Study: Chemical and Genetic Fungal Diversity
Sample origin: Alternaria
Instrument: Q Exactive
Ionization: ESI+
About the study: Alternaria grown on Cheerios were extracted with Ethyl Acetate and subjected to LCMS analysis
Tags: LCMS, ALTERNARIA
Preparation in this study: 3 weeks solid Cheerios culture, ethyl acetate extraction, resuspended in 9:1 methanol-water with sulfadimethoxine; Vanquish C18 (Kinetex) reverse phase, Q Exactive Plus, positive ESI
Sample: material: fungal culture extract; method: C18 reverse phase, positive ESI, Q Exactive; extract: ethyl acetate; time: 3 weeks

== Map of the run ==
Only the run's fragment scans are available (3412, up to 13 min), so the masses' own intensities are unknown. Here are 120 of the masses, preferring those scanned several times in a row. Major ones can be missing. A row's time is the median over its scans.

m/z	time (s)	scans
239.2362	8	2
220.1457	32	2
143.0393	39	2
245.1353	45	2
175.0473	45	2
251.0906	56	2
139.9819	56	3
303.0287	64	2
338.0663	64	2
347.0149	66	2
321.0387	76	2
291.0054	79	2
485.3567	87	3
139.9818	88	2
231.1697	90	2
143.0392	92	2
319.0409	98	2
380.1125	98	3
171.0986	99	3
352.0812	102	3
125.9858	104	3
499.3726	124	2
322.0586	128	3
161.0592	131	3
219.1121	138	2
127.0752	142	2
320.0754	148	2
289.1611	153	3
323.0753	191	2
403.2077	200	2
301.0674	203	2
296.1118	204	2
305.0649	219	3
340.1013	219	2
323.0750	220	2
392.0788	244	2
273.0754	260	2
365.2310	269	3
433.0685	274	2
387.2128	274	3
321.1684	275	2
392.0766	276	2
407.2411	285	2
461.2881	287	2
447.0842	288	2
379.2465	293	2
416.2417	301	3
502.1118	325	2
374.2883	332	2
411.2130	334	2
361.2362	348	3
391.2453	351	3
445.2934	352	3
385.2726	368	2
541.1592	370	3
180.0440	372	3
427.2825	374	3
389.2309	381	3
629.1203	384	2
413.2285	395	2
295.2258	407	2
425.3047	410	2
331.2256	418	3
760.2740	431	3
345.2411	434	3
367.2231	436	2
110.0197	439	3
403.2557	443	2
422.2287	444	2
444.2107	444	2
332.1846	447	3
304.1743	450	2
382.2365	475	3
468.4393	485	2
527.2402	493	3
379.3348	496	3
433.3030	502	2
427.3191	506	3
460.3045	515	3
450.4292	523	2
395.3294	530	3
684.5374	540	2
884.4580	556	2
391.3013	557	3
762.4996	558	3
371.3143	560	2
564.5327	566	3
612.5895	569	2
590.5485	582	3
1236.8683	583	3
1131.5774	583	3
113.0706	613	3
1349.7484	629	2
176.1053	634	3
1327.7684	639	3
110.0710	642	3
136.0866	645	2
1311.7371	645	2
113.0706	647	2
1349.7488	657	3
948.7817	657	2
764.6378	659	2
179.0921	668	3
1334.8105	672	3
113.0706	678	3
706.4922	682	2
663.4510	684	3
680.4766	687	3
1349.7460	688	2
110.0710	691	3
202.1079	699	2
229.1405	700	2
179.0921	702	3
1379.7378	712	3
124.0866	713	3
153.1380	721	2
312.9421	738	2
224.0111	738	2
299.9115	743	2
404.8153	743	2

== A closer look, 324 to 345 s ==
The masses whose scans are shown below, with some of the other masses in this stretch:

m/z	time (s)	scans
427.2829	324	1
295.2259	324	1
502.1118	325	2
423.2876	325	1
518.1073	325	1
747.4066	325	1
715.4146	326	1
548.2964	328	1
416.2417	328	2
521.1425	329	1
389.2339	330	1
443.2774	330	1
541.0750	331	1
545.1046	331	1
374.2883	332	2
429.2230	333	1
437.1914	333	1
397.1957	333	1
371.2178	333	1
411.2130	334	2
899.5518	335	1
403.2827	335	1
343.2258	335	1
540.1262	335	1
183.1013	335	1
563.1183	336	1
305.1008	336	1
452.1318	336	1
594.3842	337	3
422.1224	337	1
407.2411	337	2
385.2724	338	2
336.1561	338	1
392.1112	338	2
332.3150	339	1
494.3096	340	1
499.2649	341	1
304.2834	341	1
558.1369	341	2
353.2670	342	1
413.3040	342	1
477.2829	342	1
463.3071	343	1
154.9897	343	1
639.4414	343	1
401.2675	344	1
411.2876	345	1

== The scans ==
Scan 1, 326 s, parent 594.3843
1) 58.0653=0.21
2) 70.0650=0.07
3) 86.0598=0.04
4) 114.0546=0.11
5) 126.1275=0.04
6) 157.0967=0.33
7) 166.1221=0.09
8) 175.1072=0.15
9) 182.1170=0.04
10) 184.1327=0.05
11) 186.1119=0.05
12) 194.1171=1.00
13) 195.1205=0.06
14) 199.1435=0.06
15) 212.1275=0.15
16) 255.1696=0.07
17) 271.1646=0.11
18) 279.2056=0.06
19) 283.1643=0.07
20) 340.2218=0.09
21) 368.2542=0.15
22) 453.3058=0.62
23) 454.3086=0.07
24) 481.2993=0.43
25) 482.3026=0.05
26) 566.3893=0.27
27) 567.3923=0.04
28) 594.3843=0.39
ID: C30H52N5O7+; most likely C30H51N5O7 as [M+H]+. No structure assigned. (p = 1.00). Likely class: Peptidomimetics.
Chance of each structure for C30H51N5O7 [M+H]+: Destruxin B, CCC(C)C1N=C(O)C2CCCN2C(=O)C(CC(C)C)OC(=O)CCN=C(O)C(C)N(C)C(=O)C(C(C)C)N(C)C1=O: 11%; Bursaphelocide-B, CCC(C)C1N=C(O)C2CCCN2C(=O)C(C(C)CC)OC(=O)CCN=C(O)C(C)N(C)C(=O)C(C(C)C)N(C)C1=O: 4%; other: 85%
Annotated peaks: 58.0653 = C3H8N+; 70.0650 = C4H8N+; 86.0598 = C4H8NO+; 114.0546 = C5H8NO2+; 126.1275 = C8H16N+; 157.0967 = C7H13N2O2+; 166.1221 = C10H16NO+; 175.1072 = C7H15N2O3+; 184.1327 = C10H18NO2+; 186.1119 = C9H16NO3+; 194.1171 = C11H16NO2+; 199.1435 = C10H19N2O2+; 212.1275 = C11H18NO3+; 255.1696 = C13H23N2O3+; 271.1646 = C13H23N2O4+; 279.2056 = C16H27N2O2+; 283.1643 = C14H23N2O4+; 340.2218 = C17H30N3O4+; 368.2542 = C19H34N3O4+; 453.3058 = C23H41N4O5+; 481.2993 = C24H41N4O6+; 566.3893 = C29H52N5O6+ (CO lost); 594.3843 = C30H52N5O7+ precursor

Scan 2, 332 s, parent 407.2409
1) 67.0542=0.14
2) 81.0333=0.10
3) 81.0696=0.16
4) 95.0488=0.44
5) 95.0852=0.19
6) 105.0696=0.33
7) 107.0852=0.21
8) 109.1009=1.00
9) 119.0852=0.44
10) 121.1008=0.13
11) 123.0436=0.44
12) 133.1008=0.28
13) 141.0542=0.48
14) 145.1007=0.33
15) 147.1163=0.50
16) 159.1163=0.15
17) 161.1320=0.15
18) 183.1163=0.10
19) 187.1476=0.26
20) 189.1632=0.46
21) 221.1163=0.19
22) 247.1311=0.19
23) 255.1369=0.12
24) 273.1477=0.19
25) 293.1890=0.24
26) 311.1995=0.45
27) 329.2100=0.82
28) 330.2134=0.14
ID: C23H35O6+; most likely C23H34O6 as [M+H]+. No structure assigned. (p = 0.93). Likely class: Prenol lipids.
Annotated peaks: 67.0542 = C5H7+; 81.0333 = C5H5O+; 81.0696 = C6H9+; 95.0488 = C6H7O+; 95.0852 = C7H11+; 105.0696 = C8H9+; 107.0852 = C8H11+; 109.1009 = C8H13+; 119.0852 = C9H11+; 121.1008 = C9H13+; 123.0436 = C7H7O2+; 133.1008 = C10H13+; 141.0542 = C7H9O3+; 145.1007 = C11H13+; 147.1163 = C11H15+; 159.1163 = C12H15+; 161.1320 = C12H17+; 183.1163 = C14H15+; 187.1476 = C14H19+; 189.1632 = C14H21+; 221.1163 = C13H17O3+; 273.1477 = C17H21O3+; 293.1890 = C21H25O+; 311.1995 = C21H27O2+; 329.2100 = C21H29O3+ (C2H6O3 lost)

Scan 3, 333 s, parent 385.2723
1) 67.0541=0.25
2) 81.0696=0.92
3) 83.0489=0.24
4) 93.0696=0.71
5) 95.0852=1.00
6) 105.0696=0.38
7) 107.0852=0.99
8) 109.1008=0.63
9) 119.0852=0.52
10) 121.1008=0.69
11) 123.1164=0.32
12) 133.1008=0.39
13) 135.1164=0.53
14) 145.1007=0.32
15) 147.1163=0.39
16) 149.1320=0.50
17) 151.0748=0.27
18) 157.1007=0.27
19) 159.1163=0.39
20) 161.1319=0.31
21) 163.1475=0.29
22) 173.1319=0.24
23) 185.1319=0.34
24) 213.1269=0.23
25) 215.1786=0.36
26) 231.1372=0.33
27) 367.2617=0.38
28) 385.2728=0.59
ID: The ion is C25H37O3+. (p = 1.00).
Annotated peaks: 67.0541 = C5H7+; 81.0696 = C6H9+; 83.0489 = C5H7O+; 93.0696 = C7H9+; 95.0852 = C7H11+; 105.0696 = C8H9+; 107.0852 = C8H11+; 109.1008 = C8H13+; 119.0852 = C9H11+; 121.1008 = C9H13+; 123.1164 = C9H15+; 133.1008 = C10H13+; 135.1164 = C10H15+; 145.1007 = C11H13+; 147.1163 = C11H15+; 149.1320 = C11H17+; 151.0748 = C9H11O2+; 157.1007 = C12H13+; 159.1163 = C12H15+; 161.1319 = C12H17+; 163.1475 = C12H19+; 173.1319 = C13H17+; 185.1319 = C14H17+; 213.1269 = C15H17O+; 215.1786 = C16H23+; 231.1372 = C15H19O2+; 367.2617 = C25H35O2+ (H2O lost); 385.2728 = C25H37O3+ precursor

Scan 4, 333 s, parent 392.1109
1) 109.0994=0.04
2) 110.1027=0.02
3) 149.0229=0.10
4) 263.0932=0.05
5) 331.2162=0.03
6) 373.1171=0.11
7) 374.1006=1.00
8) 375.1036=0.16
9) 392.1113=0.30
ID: Best ion formula, uncertain: C22H18NO6+. (p = 0.69).
Annotated peaks: 149.0229 = C8H5O3+; 374.1006 = C22H16NO5+ (H2O lost); 392.1113 = C22H18NO6+ precursor

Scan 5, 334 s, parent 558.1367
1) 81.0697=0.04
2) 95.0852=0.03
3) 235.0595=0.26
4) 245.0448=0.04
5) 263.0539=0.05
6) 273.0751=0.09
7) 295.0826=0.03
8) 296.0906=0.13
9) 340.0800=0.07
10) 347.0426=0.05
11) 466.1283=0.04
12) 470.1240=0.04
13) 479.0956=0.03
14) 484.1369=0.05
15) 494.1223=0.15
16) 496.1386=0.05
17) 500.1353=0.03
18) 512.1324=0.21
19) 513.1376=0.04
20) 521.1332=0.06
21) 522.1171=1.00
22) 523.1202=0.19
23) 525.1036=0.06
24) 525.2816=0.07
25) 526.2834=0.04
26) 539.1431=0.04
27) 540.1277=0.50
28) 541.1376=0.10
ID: C30H24NO10+; most likely C30H23NO10 as [M+H]+. No structure assigned. (p = 0.95).
Annotated peaks: 81.0697 = C6H9+; 235.0595 = C12H11O5+; 263.0539 = C13H11O6+; 273.0751 = C15H13O5+; 296.0906 = C17H14NO4+; 340.0800 = C18H14NO6+; 484.1369 = C28H22NO7+ (C2H2O3 lost); 494.1223 = C29H20NO7+ (CH2O2 + H2O lost); 496.1386 = C29H22NO7+ (CH2O3 lost); 512.1324 = C29H22NO8+ (CH2O2 lost); 522.1171 = C30H20NO8+ (2 H2O lost); 540.1277 = C30H22NO9+ (H2O lost)

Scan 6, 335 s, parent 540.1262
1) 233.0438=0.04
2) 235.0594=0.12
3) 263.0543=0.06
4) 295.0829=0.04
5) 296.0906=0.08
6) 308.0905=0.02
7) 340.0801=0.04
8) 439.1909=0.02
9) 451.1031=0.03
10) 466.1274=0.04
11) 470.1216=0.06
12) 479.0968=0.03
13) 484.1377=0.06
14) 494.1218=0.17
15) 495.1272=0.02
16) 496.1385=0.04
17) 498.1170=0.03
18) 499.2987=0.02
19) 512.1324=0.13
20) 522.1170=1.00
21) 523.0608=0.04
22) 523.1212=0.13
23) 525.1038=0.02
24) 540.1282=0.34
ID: C30H22NO9+; most likely C30H21NO9 as [M+H]+. No structure assigned. (p = 0.98).
Chance of each structure for C30H21NO9 [M+H]+: Fredericamycin A, CC=CC=Cc1cc2cc3c(c(O)c2c(=O)[nH]1)C1(CC3)C(O)=c2c(=O)c3c(=O)cc(OC)c(=O)c=3c(=O)c2=C1O: 37%; other: 63%
Annotated peaks: 233.0438 = C12H9O5+; 235.0594 = C12H11O5+; 263.0543 = C13H11O6+; 296.0906 = C17H14NO4+; 340.0801 = C18H14NO6+; 470.1216 = C27H20NO7+ (C3H2O2 lost); 484.1377 = C28H22NO7+ (C2O2 lost); 494.1218 = C29H20NO7+ (CH2O2 lost); 496.1385 = C29H22NO7+ (CO2 lost); 512.1324 = C29H22NO8+ (CO lost); 522.1170 = C30H20NO8+ (H2O lost); 540.1282 = C30H22NO9+ precursor

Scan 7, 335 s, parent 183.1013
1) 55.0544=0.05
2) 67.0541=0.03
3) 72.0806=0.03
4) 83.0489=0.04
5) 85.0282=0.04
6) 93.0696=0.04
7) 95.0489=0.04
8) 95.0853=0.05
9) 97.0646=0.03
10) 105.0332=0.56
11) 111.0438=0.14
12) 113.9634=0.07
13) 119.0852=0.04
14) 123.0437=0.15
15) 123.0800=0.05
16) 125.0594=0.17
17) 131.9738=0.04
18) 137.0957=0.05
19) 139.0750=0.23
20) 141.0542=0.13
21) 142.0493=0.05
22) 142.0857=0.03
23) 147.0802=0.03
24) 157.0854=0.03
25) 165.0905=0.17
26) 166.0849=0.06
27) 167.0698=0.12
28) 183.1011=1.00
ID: The ion is C10H15O3+. (p = 1.00).
Annotated peaks: 55.0544 = C4H7+; 67.0541 = C5H7+; 83.0489 = C5H7O+; 85.0282 = C4H5O2+ (C6H10O lost); 93.0696 = C7H9+ (C3H6O3 lost); 95.0489 = C6H7O+ (C4H8O2 lost); 95.0853 = C7H11+ (C3H4O3 lost); 97.0646 = C6H9O+ (C4H6O2 lost); 105.0332 = C7H5O+; 111.0438 = C6H7O2+ (C4H8O lost); 119.0852 = C9H11+ (CH2O2 + H2O lost); 123.0437 = C7H7O2+ (C3H8O lost); 123.0800 = C8H11O+ (C2H4O2 lost); 125.0594 = C7H9O2+ (C3H6O lost); 137.0957 = C9H13O+ (CH2O2 lost); 139.0750 = C8H11O2+ (C2H4O lost); 141.0542 = C7H9O3+ (C3H6 lost); 147.0802 = C10H11O+ (2 H2O lost); 157.0854 = C8H13O3+ (C2H2 lost); 165.0905 = C10H13O2+ (H2O lost); 167.0698 = C9H11O3+ (CH4 lost); 183.1011 = C10H15O3+ precursor

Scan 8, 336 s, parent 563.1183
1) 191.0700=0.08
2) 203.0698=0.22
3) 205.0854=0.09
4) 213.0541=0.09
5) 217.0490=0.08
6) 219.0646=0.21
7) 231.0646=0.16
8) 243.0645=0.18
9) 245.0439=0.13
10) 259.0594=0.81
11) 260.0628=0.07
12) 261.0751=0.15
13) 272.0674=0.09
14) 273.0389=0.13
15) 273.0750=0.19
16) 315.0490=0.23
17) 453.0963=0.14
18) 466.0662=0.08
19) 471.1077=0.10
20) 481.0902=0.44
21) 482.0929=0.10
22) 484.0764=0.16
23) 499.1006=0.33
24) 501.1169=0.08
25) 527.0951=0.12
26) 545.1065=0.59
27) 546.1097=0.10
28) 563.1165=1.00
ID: C29H23O12+; most likely C29H22O12 as [M+H]+. No structure assigned. (p = 0.94).
Annotated peaks: 191.0700 = C11H11O3+; 203.0698 = C12H11O3+; 205.0854 = C12H13O3+; 213.0541 = C13H9O3+; 217.0490 = C12H9O4+; 219.0646 = C12H11O4+; 231.0646 = C13H11O4+; 243.0645 = C14H11O4+; 245.0439 = C13H9O5+; 259.0594 = C14H11O5+; 261.0751 = C14H13O5+; 272.0674 = C15H12O5+•; 273.0389 = C14H9O6+; 273.0750 = C15H13O5+; 315.0490 = C16H11O7+; 453.0963 = C27H17O7+; 471.1077 = C27H19O8+ (C2H4O4 lost); 481.0902 = C28H17O8+; 484.0764 = C27H16O9+•; 499.1006 = C28H19O9+ (CH2O2 + H2O lost); 501.1169 = C28H21O9+ (CH2O3 lost); 527.0951 = C29H19O10+ (2 H2O lost); 545.1065 = C29H21O11+ (H2O lost); 563.1165 = C29H23O12+ precursor

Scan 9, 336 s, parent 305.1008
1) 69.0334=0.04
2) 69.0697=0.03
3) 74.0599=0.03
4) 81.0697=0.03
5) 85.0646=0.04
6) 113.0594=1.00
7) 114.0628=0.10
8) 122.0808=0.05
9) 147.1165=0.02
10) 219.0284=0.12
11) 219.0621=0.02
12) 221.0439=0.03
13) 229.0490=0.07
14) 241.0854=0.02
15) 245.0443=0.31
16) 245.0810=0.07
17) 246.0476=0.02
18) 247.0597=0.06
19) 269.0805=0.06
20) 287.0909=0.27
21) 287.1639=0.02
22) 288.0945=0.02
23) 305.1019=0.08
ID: C16H17O6+; most likely C16H16O6 as [M+H]+. No structure assigned. (p = 0.91).
Annotated peaks: 69.0334 = C4H5O+; 85.0646 = C5H9O+; 113.0594 = C6H9O2+; 219.0284 = C11H7O5+ (C5H10O lost); 229.0490 = C13H9O4+ (C3H8O2 lost); 245.0443 = C13H9O5+ (C3H8O lost); 245.0810 = C14H13O4+ (C2H4O2 lost); 247.0597 = C13H11O5+ (C3H6O lost); 269.0805 = C16H13O4+ (2 H2O lost); 287.0909 = C16H15O5+ (H2O lost); 305.1019 = C16H17O6+ precursor

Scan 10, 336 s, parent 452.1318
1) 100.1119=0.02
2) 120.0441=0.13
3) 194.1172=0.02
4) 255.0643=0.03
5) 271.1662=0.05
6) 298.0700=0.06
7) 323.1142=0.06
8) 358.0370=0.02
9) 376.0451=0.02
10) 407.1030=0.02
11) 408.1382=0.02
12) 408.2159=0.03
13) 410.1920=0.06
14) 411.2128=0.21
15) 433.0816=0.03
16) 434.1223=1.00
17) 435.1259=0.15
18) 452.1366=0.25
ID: Candidate ion formulas, none certain: C24H22NO8+, score 0.70; C16H26N3O10S+, score 0.17. Assuming C24H22NO8+: fragments: 434.1223 C24H20NO7+, 298.0700 C16H12NO5+, 120.0441 C7H6NO+. Precursor loses H2O to 434.1223.

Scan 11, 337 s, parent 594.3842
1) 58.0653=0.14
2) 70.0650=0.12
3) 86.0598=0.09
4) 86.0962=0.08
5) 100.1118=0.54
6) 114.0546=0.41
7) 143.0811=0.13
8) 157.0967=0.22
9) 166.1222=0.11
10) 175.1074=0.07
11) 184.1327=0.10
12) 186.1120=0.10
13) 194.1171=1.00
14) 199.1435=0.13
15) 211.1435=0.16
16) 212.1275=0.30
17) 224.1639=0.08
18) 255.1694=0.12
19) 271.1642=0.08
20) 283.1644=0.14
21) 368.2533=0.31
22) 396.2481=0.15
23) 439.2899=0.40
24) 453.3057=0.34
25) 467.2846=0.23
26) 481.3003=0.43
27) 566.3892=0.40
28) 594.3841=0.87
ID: C30H52N5O7+; most likely C30H51N5O7 as [M+H]+. No structure assigned. (p = 1.00). Likely class: Peptidomimetics.
Chance of each structure for C30H51N5O7 [M+H]+: Destruxin B, CCC(C)C1N=C(O)C2CCCN2C(=O)C(CC(C)C)OC(=O)CCN=C(O)C(C)N(C)C(=O)C(C(C)C)N(C)C1=O: 10%; Bursaphelocide-B, CCC(C)C1N=C(O)C2CCCN2C(=O)C(C(C)CC)OC(=O)CCN=C(O)C(C)N(C)C(=O)C(C(C)C)N(C)C1=O: 5%; other: 85%
Annotated peaks: 58.0653 = C3H8N+; 70.0650 = C4H8N+; 86.0598 = C4H8NO+; 86.0962 = C5H12N+; 100.1118 = C6H14N+; 114.0546 = C5H8NO2+; 143.0811 = C6H11N2O2+; 157.0967 = C7H13N2O2+; 166.1222 = C10H16NO+; 175.1074 = C7H15N2O3+; 184.1327 = C10H18NO2+; 186.1120 = C9H16NO3+; 194.1171 = C11H16NO2+; 199.1435 = C10H19N2O2+; 211.1435 = C11H19N2O2+; 212.1275 = C11H18NO3+; 224.1639 = C13H22NO2+; 255.1694 = C13H23N2O3+; 271.1642 = C13H23N2O4+; 283.1644 = C14H23N2O4+; 368.2533 = C19H34N3O4+; 396.2481 = C20H34N3O5+; 439.2899 = C22H39N4O5+; 453.3057 = C23H41N4O5+; 467.2846 = C23H39N4O6+; 481.3003 = C24H41N4O6+; 566.3892 = C29H52N5O6+ (CO lost); 594.3841 = C30H52N5O7+ precursor

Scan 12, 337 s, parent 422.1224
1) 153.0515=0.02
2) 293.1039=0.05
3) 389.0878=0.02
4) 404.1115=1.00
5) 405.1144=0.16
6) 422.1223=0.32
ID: Candidate ion formulas, none certain: C21H22ClN3NaO3+, score 0.10. Precursor loses H2O to 404.1115.

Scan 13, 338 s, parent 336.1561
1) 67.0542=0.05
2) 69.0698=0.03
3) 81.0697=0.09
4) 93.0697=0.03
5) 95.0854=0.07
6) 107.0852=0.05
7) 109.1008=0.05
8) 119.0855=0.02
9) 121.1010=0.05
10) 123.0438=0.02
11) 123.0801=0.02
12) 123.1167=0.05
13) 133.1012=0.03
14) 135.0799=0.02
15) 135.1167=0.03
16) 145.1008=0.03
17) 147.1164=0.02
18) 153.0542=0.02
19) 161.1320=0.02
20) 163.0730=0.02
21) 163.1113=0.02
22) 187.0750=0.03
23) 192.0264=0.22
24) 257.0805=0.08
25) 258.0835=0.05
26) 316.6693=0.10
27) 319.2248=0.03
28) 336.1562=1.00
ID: Low-mass fragments fit 163.1113 C11H15O+, 161.1320 C12H17+, 153.0542 C8H9O3+, 147.1164 C11H15+, 145.1008 C11H13+, 135.1167 C10H15+, 135.0799 C9H11O+, 133.1012 C10H13+, 123.1167 C9H15+, 123.0801 C8H11O+, 123.0438 C7H7O2+, 121.1010 C9H13+, 119.0855 C9H11+, 109.1008 C8H13+, 107.0852 C8H11+, 95.0854 C7H11+, 93.0697 C7H9+, 81.0697 C6H9+, 69.0698 C5H9+, 67.0542 C5H7+.

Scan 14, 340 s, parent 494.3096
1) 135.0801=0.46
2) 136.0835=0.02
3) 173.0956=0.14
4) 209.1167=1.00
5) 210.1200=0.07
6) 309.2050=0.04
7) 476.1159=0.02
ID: [M+NH4]+ of C27H40O7, probably CCCCOCCOCC(O)COc1ccc(C(C)(C)c2ccc(OCC(O)CO)cc2)cc1. (p = 0.78). Likely class: Benzene and substituted derivatives.
Chance of each structure for C27H40O7 [M+NH4]+: CCCCOCCOCC(O)COc1ccc(C(C)(C)c2ccc(OCC(O)CO)cc2)cc1: 78%; other: 22%
Annotated peaks: 135.0801 = C9H11O+; 173.0956 = C12H13O+; 209.1167 = C12H17O3+ (*C(C)(C)c1ccc(OCC(O)CO)cc1)

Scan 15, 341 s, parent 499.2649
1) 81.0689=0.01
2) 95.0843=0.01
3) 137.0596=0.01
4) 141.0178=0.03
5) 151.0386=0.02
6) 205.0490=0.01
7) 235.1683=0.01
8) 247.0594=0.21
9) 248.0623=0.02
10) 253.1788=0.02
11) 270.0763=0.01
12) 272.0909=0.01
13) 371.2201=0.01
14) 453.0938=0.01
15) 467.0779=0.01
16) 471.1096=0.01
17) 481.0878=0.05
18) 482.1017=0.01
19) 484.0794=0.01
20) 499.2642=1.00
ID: Comes out with scan 14, and together they fit one molecule, C27H40O7, as [M+NH4]+ there and [M+Na]+ here. So this ion is probably C27H40NaO7+.
Annotated peaks: 137.0596 = C8H9O2+; 141.0178 = C6H5O4+; 151.0386 = C8H7O3+; 205.0490 = C11H9O4+; 235.1683 = C15H23O2+; 247.0594 = C13H11O5+; 253.1788 = C15H25O3+; 499.2642 = C27H40NaO7+ precursor

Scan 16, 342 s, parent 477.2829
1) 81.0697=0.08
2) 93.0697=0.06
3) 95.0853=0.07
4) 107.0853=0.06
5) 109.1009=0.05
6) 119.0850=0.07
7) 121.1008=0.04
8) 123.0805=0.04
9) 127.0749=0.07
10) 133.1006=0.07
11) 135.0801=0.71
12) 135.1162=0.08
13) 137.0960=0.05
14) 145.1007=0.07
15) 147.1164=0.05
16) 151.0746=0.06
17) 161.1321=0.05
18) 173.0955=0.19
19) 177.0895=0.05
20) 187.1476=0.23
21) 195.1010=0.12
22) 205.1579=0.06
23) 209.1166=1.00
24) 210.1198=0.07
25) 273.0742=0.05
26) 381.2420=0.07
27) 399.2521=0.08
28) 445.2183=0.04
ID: Comes out with scan 14, and together they fit one molecule, C27H40O7, as [M+NH4]+ there and [M+H]+ here. The ion is then C27H41O7+.
Annotated peaks: 81.0697 = C6H9+; 93.0697 = C7H9+; 95.0853 = C7H11+; 107.0853 = C8H11+; 109.1009 = C8H13+; 119.0850 = C9H11+; 121.1008 = C9H13+; 123.0805 = C8H11O+; 127.0749 = C7H11O2+; 133.1006 = C10H13+; 135.0801 = C9H11O+; 135.1162 = C10H15+; 137.0960 = C9H13O+; 145.1007 = C11H13+; 147.1164 = C11H15+; 151.0746 = C9H11O2+; 161.1321 = C12H17+; 173.0955 = C12H13O+; 177.0895 = C11H13O2+; 187.1476 = C14H19+; 195.1010 = C11H15O3+; 205.1579 = C14H21O+; 209.1166 = C12H17O3+; 381.2420 = C25H33O3+; 399.2521 = C25H35O4+ (C2H6O3 lost)

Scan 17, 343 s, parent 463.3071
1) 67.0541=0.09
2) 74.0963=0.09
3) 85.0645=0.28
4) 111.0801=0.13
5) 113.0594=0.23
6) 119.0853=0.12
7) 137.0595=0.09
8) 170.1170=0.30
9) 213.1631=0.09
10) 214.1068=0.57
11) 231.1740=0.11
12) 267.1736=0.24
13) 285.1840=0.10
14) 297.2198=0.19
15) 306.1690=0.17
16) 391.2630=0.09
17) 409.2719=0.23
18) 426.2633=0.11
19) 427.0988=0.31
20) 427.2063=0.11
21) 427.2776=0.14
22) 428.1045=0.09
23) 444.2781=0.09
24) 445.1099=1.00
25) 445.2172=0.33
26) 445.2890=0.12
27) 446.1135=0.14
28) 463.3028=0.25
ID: Low-mass fragments fit 170.1170 C9H16NO2+, 137.0595 C8H9O2+, 119.0853 C9H11+, 113.0594 C6H9O2+, 111.0801 C7H11O+, 85.0645 C5H9O+, 74.0963 C4H12N+, 67.0541 C5H7+.

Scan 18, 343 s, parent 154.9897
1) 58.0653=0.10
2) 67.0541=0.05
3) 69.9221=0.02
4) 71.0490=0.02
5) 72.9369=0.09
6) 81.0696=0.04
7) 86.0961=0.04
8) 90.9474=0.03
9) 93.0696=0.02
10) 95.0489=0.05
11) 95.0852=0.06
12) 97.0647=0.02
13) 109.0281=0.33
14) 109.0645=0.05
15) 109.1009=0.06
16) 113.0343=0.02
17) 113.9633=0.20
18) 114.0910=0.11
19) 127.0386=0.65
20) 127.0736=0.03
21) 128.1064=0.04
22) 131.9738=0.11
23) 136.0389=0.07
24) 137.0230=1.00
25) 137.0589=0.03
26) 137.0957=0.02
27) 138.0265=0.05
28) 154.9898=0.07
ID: Probably not a sample metabolite as such: iron adduct ion, FeC4H7N2O+. This scan alone may not settle the call. (p = 0.91)

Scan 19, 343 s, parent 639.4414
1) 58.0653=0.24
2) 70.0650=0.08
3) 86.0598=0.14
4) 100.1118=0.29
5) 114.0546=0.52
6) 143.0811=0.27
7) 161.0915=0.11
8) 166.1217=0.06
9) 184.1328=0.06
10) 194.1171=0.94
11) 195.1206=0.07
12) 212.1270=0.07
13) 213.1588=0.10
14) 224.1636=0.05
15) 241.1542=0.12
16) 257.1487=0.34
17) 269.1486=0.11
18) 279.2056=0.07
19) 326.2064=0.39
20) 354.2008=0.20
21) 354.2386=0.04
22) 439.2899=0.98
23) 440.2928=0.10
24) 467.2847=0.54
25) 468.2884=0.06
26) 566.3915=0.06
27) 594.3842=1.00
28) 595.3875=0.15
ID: [M+NH4]+ of C32H55N5O7; a weak lead is Homodestcardin, CCC(C)C1NC(=O)C2C(C)CCN2C(=O)C(CC(C)C)OC(=O)CCNC(=O)C(C)N(C)C(=O)C(C(C)CC)N(C)C1=O or something close to it. (p = 0.50).
Annotated peaks: 58.0653 = C3H8N+; 70.0650 = C4H8N+; 86.0598 = C4H8NO+; 100.1118 = C6H14N+; 114.0546 = C5H8NO2+; 143.0811 = C6H11N2O2+; 161.0915 = C6H13N2O3+; 166.1217 = C10H16NO+; 184.1328 = C10H18NO2+; 194.1171 = C11H16NO2+; 212.1270 = C11H18NO3+; 213.1588 = C11H21N2O2+; 224.1636 = C13H22NO2+; 241.1542 = C12H21N2O3+; 257.1487 = C12H21N2O4+; 269.1486 = C13H21N2O4+; 279.2056 = C16H27N2O2+; 326.2064 = C16H28N3O4+; 354.2008 = C17H28N3O5+; 354.2386 = C18H32N3O4+; 439.2899 = C22H39N4O5+; 467.2847 = C23H39N4O6+; 594.3842 = C30H52N5O7+ (C2H7N lost)

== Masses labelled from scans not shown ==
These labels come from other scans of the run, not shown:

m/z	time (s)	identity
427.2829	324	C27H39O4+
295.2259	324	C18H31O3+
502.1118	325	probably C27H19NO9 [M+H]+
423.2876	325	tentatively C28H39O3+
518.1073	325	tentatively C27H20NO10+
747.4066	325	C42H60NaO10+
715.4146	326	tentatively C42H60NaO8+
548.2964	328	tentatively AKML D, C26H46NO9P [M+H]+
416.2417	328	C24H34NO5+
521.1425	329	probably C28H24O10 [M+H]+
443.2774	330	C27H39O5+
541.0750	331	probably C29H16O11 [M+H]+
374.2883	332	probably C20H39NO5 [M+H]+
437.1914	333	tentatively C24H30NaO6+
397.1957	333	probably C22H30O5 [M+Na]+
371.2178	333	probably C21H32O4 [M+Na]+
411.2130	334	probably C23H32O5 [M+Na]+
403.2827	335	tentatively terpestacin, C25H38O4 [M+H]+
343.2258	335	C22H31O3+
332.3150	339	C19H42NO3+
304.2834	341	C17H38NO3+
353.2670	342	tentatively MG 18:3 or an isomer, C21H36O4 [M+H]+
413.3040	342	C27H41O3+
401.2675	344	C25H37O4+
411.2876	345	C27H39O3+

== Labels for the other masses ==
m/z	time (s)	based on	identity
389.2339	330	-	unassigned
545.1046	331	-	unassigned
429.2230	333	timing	probably [M+Na]+ of the molecule that gives 407.2411 (C23H34O6)
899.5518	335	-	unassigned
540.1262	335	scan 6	probably C30H21NO9 [M+H]+
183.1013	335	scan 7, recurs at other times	C10H15O3+ (perhaps background, or a peak's tail)
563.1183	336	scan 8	probably C29H22O12 [M+H]+
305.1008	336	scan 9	probably C16H16O6 [M+H]+
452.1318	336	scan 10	unassigned
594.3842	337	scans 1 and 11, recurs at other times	probably C30H51N5O7 [M+H]+ (perhaps background, or a peak's tail)
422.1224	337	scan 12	unassigned
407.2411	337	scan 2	probably C23H34O6 [M+H]+
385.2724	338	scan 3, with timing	probably [M+H-H2O]+ of the molecule that gives 403.2827 (tentatively terpestacin)
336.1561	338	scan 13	unassigned
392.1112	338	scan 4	tentatively C22H18NO6+
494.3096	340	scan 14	likely CCCCOCCOCC(O)COc1ccc(C(C)(C)c2ccc(OCC(O)CO)cc2)cc1, C27H40O7 [M+NH4]+, usually a lab contaminant
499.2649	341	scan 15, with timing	probably [M+Na]+ of the molecule that gives 494.3096 (C27H40O7), usually a lab contaminant
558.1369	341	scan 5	probably C30H23NO10 [M+H]+
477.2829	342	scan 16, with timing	probably [M+H]+ of the molecule that gives 494.3096 (C27H40O7), usually a lab contaminant
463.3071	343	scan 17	unassigned
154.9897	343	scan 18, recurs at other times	probably an iron adduct ion (perhaps background, or a peak's tail)
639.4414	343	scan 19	tentatively Homodestcardin or an isomer, C32H55N5O7 [M+NH4]+

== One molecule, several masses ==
- At 335 s, 2 masses probably come from one molecule, tentatively terpestacin (C25H38O4): 403.2827 [M+H]+ and 385.2724 [M+H-H2O]+.
- At 337 s, 2 masses probably come from one molecule, C23H34O6: 407.2411 [M+H]+ and 429.2230 [M+Na]+.
- At 340 s, 3 masses probably come from one molecule, likely CCCCOCCOCC(O)COc1ccc(C(C)(C)c2ccc(OCC(O)CO)cc2)cc1 (C27H40O7), usually a lab contaminant: 494.3096 [M+NH4]+, 477.2829 [M+H]+ and 499.2649 [M+Na]+.